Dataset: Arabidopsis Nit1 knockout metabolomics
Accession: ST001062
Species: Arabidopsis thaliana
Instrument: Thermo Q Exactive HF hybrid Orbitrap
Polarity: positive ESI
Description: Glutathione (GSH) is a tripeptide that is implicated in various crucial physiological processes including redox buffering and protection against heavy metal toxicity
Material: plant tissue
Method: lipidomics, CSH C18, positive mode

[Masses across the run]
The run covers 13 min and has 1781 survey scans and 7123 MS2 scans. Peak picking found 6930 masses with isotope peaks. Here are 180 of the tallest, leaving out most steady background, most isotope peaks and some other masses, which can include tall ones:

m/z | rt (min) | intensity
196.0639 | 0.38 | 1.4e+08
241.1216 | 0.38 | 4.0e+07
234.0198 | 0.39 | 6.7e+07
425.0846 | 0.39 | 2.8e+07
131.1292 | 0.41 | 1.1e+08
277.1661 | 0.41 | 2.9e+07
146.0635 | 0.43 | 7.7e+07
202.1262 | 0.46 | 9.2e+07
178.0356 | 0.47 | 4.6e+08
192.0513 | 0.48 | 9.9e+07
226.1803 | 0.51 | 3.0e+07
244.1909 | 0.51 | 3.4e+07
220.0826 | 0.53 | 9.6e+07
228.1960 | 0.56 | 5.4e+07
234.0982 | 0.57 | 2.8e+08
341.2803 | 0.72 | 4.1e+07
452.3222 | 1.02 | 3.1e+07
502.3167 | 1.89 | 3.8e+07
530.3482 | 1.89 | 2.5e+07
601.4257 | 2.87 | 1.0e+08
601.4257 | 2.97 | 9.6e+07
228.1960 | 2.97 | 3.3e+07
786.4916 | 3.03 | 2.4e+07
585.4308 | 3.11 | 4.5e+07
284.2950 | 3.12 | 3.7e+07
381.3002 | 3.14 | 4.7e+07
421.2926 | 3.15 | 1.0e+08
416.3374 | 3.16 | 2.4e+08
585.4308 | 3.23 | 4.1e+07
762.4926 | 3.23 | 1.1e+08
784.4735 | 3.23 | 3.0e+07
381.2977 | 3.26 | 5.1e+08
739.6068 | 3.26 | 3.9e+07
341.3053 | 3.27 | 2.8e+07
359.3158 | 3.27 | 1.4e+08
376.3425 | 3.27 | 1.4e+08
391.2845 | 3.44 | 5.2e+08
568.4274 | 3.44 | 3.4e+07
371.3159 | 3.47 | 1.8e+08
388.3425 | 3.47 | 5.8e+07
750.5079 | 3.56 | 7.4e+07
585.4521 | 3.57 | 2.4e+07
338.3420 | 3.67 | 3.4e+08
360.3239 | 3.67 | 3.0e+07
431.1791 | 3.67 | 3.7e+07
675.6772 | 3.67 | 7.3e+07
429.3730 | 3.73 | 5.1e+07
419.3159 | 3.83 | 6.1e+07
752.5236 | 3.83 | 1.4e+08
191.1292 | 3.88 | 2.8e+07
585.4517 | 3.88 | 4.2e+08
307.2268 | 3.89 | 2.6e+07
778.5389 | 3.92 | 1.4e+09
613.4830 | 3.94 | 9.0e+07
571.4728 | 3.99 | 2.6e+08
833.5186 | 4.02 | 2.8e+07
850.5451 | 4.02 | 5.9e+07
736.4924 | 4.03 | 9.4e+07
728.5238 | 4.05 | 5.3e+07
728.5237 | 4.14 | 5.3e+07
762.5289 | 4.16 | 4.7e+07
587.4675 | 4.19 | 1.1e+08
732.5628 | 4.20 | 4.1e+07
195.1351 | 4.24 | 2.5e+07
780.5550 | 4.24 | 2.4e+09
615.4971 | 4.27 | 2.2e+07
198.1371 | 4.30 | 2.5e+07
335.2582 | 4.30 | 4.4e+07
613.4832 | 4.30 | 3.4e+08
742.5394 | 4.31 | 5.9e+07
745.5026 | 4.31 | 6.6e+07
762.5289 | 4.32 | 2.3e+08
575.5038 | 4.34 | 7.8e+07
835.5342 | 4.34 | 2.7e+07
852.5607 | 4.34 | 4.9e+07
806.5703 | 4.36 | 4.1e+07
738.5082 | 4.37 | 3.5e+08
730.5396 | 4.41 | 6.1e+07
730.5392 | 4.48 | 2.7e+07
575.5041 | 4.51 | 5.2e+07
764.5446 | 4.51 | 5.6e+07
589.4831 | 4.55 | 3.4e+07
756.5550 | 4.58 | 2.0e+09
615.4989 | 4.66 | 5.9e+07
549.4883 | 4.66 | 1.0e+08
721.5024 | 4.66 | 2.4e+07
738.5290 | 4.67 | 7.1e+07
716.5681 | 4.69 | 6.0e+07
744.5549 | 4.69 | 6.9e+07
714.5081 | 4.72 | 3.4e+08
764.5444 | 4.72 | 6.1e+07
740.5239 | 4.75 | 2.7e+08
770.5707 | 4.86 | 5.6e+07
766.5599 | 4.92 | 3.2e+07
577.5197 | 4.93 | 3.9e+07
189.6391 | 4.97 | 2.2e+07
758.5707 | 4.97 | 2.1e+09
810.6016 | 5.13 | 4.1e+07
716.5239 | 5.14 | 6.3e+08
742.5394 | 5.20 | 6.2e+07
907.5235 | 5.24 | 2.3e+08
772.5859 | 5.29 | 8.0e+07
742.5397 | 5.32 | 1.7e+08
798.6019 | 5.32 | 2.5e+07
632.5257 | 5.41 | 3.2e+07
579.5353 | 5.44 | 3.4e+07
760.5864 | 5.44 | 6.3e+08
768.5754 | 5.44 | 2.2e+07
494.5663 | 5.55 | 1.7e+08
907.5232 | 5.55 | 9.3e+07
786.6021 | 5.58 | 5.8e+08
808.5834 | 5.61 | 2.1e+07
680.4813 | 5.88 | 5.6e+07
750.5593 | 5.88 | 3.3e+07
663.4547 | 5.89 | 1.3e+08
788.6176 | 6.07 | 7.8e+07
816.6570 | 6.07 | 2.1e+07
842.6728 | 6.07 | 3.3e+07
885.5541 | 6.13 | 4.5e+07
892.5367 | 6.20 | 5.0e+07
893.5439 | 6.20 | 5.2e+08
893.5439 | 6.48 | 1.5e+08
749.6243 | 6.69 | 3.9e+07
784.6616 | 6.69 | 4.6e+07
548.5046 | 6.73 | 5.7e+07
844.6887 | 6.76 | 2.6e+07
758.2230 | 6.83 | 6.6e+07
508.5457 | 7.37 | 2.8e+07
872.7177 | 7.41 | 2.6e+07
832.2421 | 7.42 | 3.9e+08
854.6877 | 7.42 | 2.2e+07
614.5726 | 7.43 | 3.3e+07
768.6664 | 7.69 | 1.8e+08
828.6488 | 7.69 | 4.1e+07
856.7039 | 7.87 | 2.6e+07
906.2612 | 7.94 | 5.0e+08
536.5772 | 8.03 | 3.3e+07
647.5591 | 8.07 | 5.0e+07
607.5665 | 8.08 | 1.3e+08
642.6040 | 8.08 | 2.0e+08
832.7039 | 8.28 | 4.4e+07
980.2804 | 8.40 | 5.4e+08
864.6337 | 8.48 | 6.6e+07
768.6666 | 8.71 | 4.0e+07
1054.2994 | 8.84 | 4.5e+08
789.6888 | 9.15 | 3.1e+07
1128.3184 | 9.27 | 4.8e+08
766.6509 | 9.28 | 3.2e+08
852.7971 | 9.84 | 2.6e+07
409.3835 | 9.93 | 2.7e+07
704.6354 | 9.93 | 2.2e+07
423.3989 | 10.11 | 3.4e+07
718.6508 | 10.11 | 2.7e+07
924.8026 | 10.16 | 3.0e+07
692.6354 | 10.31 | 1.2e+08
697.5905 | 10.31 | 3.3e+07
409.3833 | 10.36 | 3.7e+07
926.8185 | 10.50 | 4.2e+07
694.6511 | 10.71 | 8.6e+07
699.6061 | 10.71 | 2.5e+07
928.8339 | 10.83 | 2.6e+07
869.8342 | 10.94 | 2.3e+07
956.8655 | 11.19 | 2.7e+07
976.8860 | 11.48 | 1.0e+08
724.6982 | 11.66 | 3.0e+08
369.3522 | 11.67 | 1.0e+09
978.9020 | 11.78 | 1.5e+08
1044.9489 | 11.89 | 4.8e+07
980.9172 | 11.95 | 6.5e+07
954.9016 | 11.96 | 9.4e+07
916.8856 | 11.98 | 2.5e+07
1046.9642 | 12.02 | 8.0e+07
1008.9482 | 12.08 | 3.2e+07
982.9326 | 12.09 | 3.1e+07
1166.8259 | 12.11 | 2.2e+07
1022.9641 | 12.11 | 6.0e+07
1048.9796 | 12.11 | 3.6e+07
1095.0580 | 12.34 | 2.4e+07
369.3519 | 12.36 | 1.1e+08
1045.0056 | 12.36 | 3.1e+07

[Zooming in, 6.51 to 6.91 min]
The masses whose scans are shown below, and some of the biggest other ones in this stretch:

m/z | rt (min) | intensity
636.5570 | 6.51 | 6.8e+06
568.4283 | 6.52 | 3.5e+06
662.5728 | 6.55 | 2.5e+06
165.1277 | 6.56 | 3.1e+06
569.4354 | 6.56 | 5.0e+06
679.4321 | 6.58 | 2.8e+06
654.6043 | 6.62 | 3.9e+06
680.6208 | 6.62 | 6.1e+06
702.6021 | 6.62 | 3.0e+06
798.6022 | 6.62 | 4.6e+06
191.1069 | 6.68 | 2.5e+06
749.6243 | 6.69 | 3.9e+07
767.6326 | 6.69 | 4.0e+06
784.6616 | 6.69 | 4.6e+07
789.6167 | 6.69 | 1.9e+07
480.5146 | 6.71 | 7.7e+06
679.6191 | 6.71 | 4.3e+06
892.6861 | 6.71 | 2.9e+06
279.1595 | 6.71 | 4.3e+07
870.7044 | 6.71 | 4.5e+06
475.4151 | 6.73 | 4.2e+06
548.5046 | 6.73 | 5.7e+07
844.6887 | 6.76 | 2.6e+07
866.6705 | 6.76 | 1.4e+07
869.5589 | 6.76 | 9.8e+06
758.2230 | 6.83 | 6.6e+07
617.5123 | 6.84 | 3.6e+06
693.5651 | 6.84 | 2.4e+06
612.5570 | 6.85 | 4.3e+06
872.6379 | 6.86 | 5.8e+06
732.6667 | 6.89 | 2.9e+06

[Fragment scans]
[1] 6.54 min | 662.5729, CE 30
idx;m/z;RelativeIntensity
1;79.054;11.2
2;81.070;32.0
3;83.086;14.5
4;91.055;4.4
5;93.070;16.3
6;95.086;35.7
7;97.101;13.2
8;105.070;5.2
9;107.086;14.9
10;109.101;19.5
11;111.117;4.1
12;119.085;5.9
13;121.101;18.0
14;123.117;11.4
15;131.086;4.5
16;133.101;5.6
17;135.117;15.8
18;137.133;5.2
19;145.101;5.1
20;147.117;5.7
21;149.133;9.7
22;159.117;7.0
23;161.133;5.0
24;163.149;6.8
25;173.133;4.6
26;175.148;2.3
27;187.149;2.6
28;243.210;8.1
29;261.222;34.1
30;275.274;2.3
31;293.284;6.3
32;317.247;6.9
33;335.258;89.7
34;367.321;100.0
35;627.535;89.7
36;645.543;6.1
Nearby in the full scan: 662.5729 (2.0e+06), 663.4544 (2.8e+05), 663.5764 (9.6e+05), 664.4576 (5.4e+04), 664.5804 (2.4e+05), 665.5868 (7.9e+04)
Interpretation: Fragments are those of a diacylglycerol. Mass fits DG 18:3_20:1, C41H72O5, as [M+NH4]+. Chain lengths come from the fragments; sn-positions and double-bond positions are open.
Assigned peaks: 627.535 C41H71O4+ (H2O + NH3 lost); 367.321 C23H43O3+; 335.258 C21H35O3+; 317.247 C21H33O2+; 293.284 C20H37O+; 261.222 C18H29O+; 243.210 C18H27+; 173.133 C13H17+; 163.149 C12H19+; 161.133 C12H17+; 159.117 C12H15+; 149.133 C11H17+; 147.117 C11H15+; 145.101 C11H13+; 137.133 C10H17+; 135.117 C10H15+; 133.101 C10H13+; 131.086 C10H11+; 123.117 C9H15+; 119.085 C9H11+; 111.117 C8H15+; 109.101 C8H13+; 107.086 C8H11+; 105.070 C8H9+; 97.101 C7H13+; 95.086 C7H11+; 93.070 C7H9+; 91.055 C7H7+; 83.086 C6H11+; 81.070 C6H9+; 79.054 C6H7+

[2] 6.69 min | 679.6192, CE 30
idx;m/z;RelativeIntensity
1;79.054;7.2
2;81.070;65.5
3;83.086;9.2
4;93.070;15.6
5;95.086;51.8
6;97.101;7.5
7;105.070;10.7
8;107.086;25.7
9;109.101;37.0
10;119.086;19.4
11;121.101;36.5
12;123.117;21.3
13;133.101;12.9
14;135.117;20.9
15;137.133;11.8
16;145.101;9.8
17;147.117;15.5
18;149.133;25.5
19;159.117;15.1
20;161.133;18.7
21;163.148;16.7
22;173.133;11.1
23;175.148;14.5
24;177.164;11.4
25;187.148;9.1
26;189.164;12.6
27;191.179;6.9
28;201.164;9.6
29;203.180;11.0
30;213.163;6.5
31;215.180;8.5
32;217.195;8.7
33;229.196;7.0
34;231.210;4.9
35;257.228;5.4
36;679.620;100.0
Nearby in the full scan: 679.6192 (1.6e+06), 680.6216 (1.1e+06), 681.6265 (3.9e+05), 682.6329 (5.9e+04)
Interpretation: Formula candidates: C50H79+ 0.65. The first would be C50H78 as [M+H]+. If C50H79+: assigned product ions: 257.228 C19H29+, 231.210 C17H27+, 229.196 C17H25+, 217.195 C16H25+, 215.180 C16H23+, 213.163 C16H21+, 203.180 C15H23+, 201.164 C15H21+, 191.179 C14H23+, 189.164 C14H21+, 187.148 C14H19+, 177.164 C13H21+, 175.148 C13H19+, 173.133 C13H17+, 163.148 C12H19+, 161.133 C12H17+, 159.117 C12H15+, 149.133 C11H17+, 147.117 C11H15+, 145.101 C11H13+, 137.133 C10H17+, 135.117 C10H15+, 133.101 C10H13+, 123.117 C9H15+, 119.086 C9H11+, 109.101 C8H13+, 107.086 C8H11+, 105.070 C8H9+, 97.101 C7H13+, 95.086 C7H11+, 93.070 C7H9+, 83.086 C6H11+, 81.070 C6H9+, 79.054 C6H7+. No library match.

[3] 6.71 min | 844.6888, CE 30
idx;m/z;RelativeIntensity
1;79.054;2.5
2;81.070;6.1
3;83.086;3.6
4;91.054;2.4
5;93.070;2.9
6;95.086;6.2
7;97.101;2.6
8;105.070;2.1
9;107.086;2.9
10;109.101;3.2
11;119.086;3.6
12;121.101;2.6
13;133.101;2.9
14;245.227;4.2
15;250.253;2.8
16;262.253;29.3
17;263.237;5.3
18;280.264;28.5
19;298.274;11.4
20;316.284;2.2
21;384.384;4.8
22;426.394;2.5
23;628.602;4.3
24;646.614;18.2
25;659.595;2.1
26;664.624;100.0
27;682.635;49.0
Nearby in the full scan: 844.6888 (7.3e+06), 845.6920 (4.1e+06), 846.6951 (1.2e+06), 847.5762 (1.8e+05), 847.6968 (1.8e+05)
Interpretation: Tentatively the lipid HexCer 42:1;O4 (C48H93NO10, [M+H]+).
Assigned peaks: 682.635 C42H84NO5+; 664.624 C42H82NO4+; 646.614 C42H80NO3+; 384.384 C24H50NO2+; 298.274 C18H36NO2+; 280.264 C18H34NO+; 263.237 C18H31O+; 262.253 C18H32N+; 245.227 C18H29+; 95.086 C7H11+; 81.070 C6H9+

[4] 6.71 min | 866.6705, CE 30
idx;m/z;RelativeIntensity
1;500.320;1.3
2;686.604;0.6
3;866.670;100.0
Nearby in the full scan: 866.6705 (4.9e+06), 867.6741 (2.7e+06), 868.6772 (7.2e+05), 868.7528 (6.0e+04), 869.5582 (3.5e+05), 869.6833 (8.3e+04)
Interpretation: Appears at about the same time as scan 3, and the two masses fit one molecule, C48H93NO10, as [M+H]+ there and [M+Na]+ here. That would make the ion C48H93NNaO10+.
Assigned peaks: 866.670 precursor; 500.320 C24H47NNaO8+

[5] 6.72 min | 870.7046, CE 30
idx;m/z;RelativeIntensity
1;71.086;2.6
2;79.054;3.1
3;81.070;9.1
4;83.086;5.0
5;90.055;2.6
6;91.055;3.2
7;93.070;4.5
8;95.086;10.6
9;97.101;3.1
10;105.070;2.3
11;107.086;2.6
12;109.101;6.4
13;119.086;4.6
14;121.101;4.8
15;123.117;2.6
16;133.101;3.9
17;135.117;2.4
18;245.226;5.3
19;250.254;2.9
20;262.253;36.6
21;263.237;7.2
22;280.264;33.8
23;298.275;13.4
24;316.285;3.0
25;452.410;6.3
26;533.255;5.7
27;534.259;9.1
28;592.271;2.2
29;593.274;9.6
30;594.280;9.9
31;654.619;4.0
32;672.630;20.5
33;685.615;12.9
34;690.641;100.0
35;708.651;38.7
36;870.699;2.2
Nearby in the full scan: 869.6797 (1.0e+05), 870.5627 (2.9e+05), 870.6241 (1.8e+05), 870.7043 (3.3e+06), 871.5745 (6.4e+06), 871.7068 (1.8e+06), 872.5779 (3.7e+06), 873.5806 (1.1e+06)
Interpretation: Tentatively the lipid HexCer 44:2;O4 (C50H95NO10, [M+H]+).
Assigned peaks: 870.699 precursor; 708.651 C44H86NO5+; 690.641 C44H84NO4+; 672.630 C44H82NO3+; 452.410 C28H54NO3+; 298.275 C18H36NO2+; 280.264 C18H34NO+; 263.237 C18H31O+; 262.253 C18H32N+; 245.226 C18H29+; 119.086 C9H11+; 109.101 C8H13+; 95.086 C7H11+; 93.070 C7H9+; 83.086 C6H11+; 81.070 C6H9+

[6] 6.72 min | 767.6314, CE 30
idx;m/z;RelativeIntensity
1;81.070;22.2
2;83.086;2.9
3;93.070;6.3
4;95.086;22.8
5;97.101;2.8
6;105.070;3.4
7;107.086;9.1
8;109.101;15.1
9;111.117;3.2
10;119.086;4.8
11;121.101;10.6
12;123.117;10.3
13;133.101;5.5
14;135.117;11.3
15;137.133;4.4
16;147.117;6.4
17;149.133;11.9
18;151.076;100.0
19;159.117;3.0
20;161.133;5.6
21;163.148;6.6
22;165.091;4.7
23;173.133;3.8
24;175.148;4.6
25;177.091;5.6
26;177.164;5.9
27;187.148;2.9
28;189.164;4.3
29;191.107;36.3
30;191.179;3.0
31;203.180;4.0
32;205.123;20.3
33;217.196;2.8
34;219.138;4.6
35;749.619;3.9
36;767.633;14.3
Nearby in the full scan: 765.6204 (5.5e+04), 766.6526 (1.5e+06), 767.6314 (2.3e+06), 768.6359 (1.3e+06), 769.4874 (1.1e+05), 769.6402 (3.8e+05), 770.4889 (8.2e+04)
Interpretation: Tentative composition C53H83O3+.
Assigned peaks: 767.633 precursor; 219.138 C14H19O2+; 205.123 C13H17O2+; 203.180 C15H23+; 191.107 C12H15O2+; 189.164 C14H21+; 177.164 C13H21+; 177.091 C11H13O2+; 175.148 C13H19+; 165.091 C10H13O2+; 163.148 C12H19+; 161.133 C12H17+; 151.076 C9H11O2+; 149.133 C11H17+; 147.117 C11H15+; 137.133 C10H17+; 135.117 C10H15+; 133.101 C10H13+; 123.117 C9H15+; 119.086 C9H11+; 109.101 C8H13+; 107.086 C8H11+; 95.086 C7H11+; 93.070 C7H9+; 81.070 C6H9+

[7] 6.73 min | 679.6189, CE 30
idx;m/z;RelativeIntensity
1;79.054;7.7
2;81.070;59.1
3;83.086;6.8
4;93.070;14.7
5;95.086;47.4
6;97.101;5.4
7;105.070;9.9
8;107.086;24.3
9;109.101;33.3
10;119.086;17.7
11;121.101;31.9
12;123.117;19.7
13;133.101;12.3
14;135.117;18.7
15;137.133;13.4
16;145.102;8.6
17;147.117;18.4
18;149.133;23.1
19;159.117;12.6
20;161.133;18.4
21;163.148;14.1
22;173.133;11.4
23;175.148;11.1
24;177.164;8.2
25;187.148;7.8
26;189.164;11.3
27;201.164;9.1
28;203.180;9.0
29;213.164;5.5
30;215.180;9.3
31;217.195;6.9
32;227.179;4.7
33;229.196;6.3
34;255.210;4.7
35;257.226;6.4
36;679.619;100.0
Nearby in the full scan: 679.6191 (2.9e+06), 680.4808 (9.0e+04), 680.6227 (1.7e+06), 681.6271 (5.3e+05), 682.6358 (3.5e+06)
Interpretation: Formula candidates: C50H79+ 0.81. The first would be C50H78 as [M+H]+. If C50H79+: assigned ions: 257.226 C19H29+, 255.210 C19H27+, 229.196 C17H25+, 227.179 C17H23+, 217.195 C16H25+, 215.180 C16H23+, 213.164 C16H21+, 203.180 C15H23+, 201.164 C15H21+, 189.164 C14H21+, 187.148 C14H19+, 177.164 C13H21+, 175.148 C13H19+, 173.133 C13H17+, 163.148 C12H19+, 161.133 C12H17+, 159.117 C12H15+, 149.133 C11H17+, 147.117 C11H15+, 145.102 C11H13+, 137.133 C10H17+, 135.117 C10H15+, 133.101 C10H13+, 123.117 C9H15+, 119.086 C9H11+, 109.101 C8H13+, 107.086 C8H11+, 105.070 C8H9+, 97.101 C7H13+, 95.086 C7H11+, 93.070 C7H9+, 83.086 C6H11+, 81.070 C6H9+, 79.054 C6H7+. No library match.

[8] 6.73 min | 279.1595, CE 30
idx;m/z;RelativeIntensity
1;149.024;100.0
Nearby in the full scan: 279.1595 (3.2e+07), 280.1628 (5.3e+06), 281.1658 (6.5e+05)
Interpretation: Tentatively Dibutyl phthalate, CCCCOC(=O)c1ccccc1C(=O)OCCCC or a related isomer (C16H22O4, [M+H]+). Class: Benzene and substituted derivatives.
Ranked candidates for C16H22O4 [M+H]+: 44% Dibutyl phthalate, CCCCOC(=O)c1ccccc1C(=O)OCCCC; 6% Diisobutyl phthalate, CC(C)COC(=O)c1ccccc1C(=O)OCC(C)C; 5% Octyl hydrogen phthalate, CCCCCCCCOC(=O)c1ccccc1C(=O)O; 45% other
Assigned peaks: 149.024 C8H5O3+

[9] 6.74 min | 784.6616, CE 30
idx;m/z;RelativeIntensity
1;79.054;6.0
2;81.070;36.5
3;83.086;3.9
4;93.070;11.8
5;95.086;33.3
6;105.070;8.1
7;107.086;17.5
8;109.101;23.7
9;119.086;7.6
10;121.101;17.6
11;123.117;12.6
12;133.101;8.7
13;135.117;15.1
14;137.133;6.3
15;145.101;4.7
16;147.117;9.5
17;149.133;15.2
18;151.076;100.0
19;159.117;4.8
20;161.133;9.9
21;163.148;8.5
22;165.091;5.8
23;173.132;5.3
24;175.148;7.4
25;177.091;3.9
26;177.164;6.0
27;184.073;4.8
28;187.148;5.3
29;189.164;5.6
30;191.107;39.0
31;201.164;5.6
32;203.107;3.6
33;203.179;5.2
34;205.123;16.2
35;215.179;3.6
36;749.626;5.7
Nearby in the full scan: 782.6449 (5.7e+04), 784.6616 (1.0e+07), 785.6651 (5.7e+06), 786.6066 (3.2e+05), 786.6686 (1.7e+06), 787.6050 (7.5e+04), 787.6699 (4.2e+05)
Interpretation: Elutes with scan 6, and together they fit one molecule, C53H82O3, as [M+H]+ there and [M+NH4]+ here. The ion is then C53H86NO3+.
Assigned peaks: 749.626 C53H81O2+ (H2O + NH3 lost); 205.123 C13H17O2+; 203.179 C15H23+; 201.164 C15H21+; 191.107 C12H15O2+; 189.164 C14H21+; 187.148 C14H19+; 177.164 C13H21+; 175.148 C13H19+; 173.132 C13H17+; 165.091 C10H13O2+; 163.148 C12H19+; 161.133 C12H17+; 159.117 C12H15+; 151.076 C9H11O2+; 149.133 C11H17+; 147.117 C11H15+; 145.101 C11H13+; 137.133 C10H17+; 135.117 C10H15+; 133.101 C10H13+; 123.117 C9H15+; 119.086 C9H11+; 109.101 C8H13+; 107.086 C8H11+; 105.070 C8H9+; 95.086 C7H11+; 93.070 C7H9+; 81.070 C6H9+; 79.054 C6H7+

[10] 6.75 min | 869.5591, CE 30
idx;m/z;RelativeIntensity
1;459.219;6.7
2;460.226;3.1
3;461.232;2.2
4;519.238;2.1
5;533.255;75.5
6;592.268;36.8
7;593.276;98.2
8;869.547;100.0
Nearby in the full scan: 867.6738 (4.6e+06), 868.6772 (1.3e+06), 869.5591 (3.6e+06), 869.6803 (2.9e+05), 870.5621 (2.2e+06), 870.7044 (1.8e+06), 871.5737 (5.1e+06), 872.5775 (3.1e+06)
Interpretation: Tentative composition C55H73N4O5+.
Ranked candidates for C55H72N4O5 [M+H]+: 13% C=Cc1c(C)c2cc3nc(c4c5[nH]c(cc6nc(cc1[nH]2)C(C)=C6CC)c(C)c5C(=O)C4C(=O)OC)C(CCC(=O)OCC=C(C)CCC=C(C)CCCC(C)CCCC(C)C)C3C (in silico); 87% other
Assigned peaks: 593.276 C35H37N4O5+; 592.268 C35H36N4O5+•; 533.255 C33H33N4O3+; 459.219 C30H27N4O+

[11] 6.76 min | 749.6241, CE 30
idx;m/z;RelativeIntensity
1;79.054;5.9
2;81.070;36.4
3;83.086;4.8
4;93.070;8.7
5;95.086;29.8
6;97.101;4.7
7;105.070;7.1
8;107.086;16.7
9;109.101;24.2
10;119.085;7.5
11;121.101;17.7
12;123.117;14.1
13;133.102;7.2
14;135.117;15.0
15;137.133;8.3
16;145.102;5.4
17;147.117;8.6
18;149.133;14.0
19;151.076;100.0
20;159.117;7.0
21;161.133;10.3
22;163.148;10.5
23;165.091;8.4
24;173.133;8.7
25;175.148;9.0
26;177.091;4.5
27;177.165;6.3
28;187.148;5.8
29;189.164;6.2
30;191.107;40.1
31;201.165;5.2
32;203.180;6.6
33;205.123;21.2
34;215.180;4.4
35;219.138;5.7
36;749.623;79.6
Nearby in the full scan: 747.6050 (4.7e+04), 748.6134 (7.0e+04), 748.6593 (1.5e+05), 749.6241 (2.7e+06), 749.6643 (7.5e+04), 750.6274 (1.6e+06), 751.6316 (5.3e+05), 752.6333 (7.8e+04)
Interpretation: Appears at about the same time as scan 6, and together they fit one molecule, C53H82O3, as [M+H]+ there and [M+H-H2O]+ here. So this ion is probably C53H81O2+.
Ranked candidates for C53H80O2 [M+H]+: 23% Plastoquinone, CC(C)=CCCC(C)=CCCC(C)=CCCC(C)=CCCC(C)=CCCC(C)=CCCC(C)=CCCC(C)=CCCC(C)=CCC1=CC(=O)C(C)=C(C)C1=O; 4% CC(C)=CCCC(C)=CCCC(C)=CCCC(C)=CCCC(C)=CCCC=C(C)CCC(C)=CCCC(C)=CCCC(C)=CCC1=CC(=O)C(C)=C(C)C1=O; 73% other
Assigned peaks: 749.623 precursor; 219.138 C14H19O2+; 215.180 C16H23+; 205.123 C13H17O2+; 203.180 C15H23+; 201.165 C15H21+; 191.107 C12H15O2+; 189.164 C14H21+; 187.148 C14H19+; 177.165 C13H21+; 177.091 C11H13O2+; 175.148 C13H19+; 173.133 C13H17+; 165.091 C10H13O2+; 163.148 C12H19+; 161.133 C12H17+; 159.117 C12H15+; 151.076 C9H11O2+; 149.133 C11H17+; 147.117 C11H15+; 145.102 C11H13+; 137.133 C10H17+; 135.117 C10H15+; 133.102 C10H13+; 123.117 C9H15+; 119.085 C9H11+; 109.101 C8H13+; 107.086 C8H11+; 105.070 C8H9+; 97.101 C7H13+; 95.086 C7H11+; 93.070 C7H9+; 83.086 C6H11+; 81.070 C6H9+; 79.054 C6H7+

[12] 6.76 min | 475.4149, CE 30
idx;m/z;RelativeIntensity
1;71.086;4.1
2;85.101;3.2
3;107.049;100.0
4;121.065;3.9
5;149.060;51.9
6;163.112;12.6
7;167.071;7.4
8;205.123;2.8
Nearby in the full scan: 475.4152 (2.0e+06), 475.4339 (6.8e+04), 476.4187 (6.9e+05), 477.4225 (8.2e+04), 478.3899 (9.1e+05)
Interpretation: Likely octadecyl 3-(3-tert-butyl-4-hydroxyphenyl)propanoate, CCCCCCCCCCCCCCCCCCOC(=O)CCc1ccc(O)c(C(C)(C)C)c1 or a close isomer (C31H54O3, [M+H]+). Class: Fatty Acyls.
Assigned peaks: 167.071 C9H11O3+; 163.112 C11H15O+; 149.060 C9H9O2+; 107.049 C7H7O+; 71.086 C5H11+

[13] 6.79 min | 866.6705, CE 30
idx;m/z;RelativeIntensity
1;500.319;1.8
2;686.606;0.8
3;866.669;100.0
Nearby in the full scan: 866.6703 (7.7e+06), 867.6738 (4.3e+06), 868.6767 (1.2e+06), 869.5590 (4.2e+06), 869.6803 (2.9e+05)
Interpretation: Comes out with scan 3, and together they fit one molecule, C48H93NO10, as [M+H]+ there and [M+Na]+ here. The ion is then C48H93NNaO10+.
Assigned peaks: 866.669 precursor; 686.606 C42H81NNaO4+; 500.319 C24H47NNaO8+

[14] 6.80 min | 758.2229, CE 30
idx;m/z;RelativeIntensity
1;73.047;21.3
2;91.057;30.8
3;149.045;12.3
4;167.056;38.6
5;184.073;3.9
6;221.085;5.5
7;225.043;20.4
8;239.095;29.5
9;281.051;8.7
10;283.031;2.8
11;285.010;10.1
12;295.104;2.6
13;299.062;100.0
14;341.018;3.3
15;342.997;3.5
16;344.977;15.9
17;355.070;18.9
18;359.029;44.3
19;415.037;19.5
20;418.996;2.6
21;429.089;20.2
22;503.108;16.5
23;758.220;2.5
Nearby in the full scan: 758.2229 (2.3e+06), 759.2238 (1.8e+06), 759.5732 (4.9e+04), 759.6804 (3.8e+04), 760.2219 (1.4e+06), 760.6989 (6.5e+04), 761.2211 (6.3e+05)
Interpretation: Reads as siloxane background ion.

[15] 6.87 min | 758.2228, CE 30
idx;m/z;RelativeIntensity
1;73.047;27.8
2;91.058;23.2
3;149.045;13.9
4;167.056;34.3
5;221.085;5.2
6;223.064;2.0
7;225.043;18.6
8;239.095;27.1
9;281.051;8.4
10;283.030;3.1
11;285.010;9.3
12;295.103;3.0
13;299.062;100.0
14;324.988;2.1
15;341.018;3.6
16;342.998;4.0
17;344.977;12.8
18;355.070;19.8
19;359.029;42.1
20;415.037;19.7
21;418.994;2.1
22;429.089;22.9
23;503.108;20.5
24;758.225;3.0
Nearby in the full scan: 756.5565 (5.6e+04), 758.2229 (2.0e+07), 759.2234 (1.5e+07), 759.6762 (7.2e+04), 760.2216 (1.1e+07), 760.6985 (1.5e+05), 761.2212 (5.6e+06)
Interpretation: Reads as siloxane background ion.

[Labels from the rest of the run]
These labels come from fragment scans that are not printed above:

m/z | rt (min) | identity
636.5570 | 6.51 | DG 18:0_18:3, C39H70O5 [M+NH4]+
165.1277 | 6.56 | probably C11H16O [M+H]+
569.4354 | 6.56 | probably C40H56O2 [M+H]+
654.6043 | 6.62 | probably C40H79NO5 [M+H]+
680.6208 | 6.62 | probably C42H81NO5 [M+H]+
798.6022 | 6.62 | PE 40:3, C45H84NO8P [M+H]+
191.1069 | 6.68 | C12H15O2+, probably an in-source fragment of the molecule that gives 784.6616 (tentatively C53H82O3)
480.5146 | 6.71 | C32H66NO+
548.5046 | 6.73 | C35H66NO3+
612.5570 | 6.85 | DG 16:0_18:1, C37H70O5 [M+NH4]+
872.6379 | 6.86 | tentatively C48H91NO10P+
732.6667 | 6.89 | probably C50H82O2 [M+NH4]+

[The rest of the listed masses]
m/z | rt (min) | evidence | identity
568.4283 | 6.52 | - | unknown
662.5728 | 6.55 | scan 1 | DG 18:3_20:1, C41H72O5 [M+NH4]+
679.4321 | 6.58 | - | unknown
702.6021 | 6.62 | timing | probably [M+Na]+ of the molecule that gives 680.6208 (C42H81NO5)
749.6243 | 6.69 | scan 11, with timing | probably [M+H-H2O]+ of the molecule that gives 784.6616 (tentatively C53H82O3)
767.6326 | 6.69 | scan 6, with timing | probably [M+H]+ of the molecule that gives 784.6616 (tentatively C53H82O3)
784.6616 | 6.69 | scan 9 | tentatively C53H86NO3+, which with 767.6326, 789.6167, 749.6243 and 191.1069 fits [M+NH4]+ of C53H82O3
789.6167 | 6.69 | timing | probably [M+Na]+ of the molecule that gives 784.6616 (tentatively C53H82O3)
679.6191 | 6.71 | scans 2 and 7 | unknown
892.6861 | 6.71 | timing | probably [M+Na]+ of the molecule that gives 870.7044 (tentatively HexCer 44:2;O4)
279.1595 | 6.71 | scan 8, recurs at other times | tentatively Dibutyl phthalate or an isomer, C16H22O4 [M+H]+, usually a lab contaminant (perhaps background, or a peak's tail)
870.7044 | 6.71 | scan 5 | tentatively HexCer 44:2;O4, C50H95NO10 [M+H]+
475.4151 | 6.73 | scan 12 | likely octadecyl 3-(3-tert-butyl-4-hydroxyphenyl)propanoate or an isomer, C31H54O3 [M+H]+, usually a lab contaminant
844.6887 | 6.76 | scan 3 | tentatively HexCer 42:1;O4, C48H93NO10 [M+H]+
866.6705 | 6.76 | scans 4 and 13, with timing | probably [M+Na]+ of the molecule that gives 844.6887 (tentatively HexCer 42:1;O4)
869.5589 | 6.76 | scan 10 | tentatively C55H73N4O5+
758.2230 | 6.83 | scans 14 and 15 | probably a siloxane background ion
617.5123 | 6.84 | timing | probably [M+Na]+ of the molecule that gives 612.5570 (DG 16:0_18:1)
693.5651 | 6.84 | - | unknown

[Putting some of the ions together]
- At 6.62 min, 2 masses probably come from one molecule, C42H81NO5: 680.6208 [M+H]+ and 702.6021 [M+Na]+.
- At 6.69 min, 5 masses probably come from one molecule, C53H82O3: 784.6616 [M+NH4]+, 767.6326 [M+H]+, 789.6167 [M+Na]+, 749.6243 [M+H-H2O]+ and 191.1069 fragment.
- At 6.71 min, 2 masses probably come from one molecule, tentatively HexCer 44:2;O4 (C50H95NO10): 870.7044 [M+H]+ and 892.6861 [M+Na]+.
- At 6.76 min, 2 masses probably come from one molecule, tentatively HexCer 42:1;O4 (C48H93NO10): 844.6887 [M+H]+ and 866.6705 [M+Na]+.
- At 6.85 min, 2 masses probably come from one molecule, DG 16:0_18:1 (C37H70O5): 612.5570 [M+NH4]+ and 617.5123 [M+Na]+.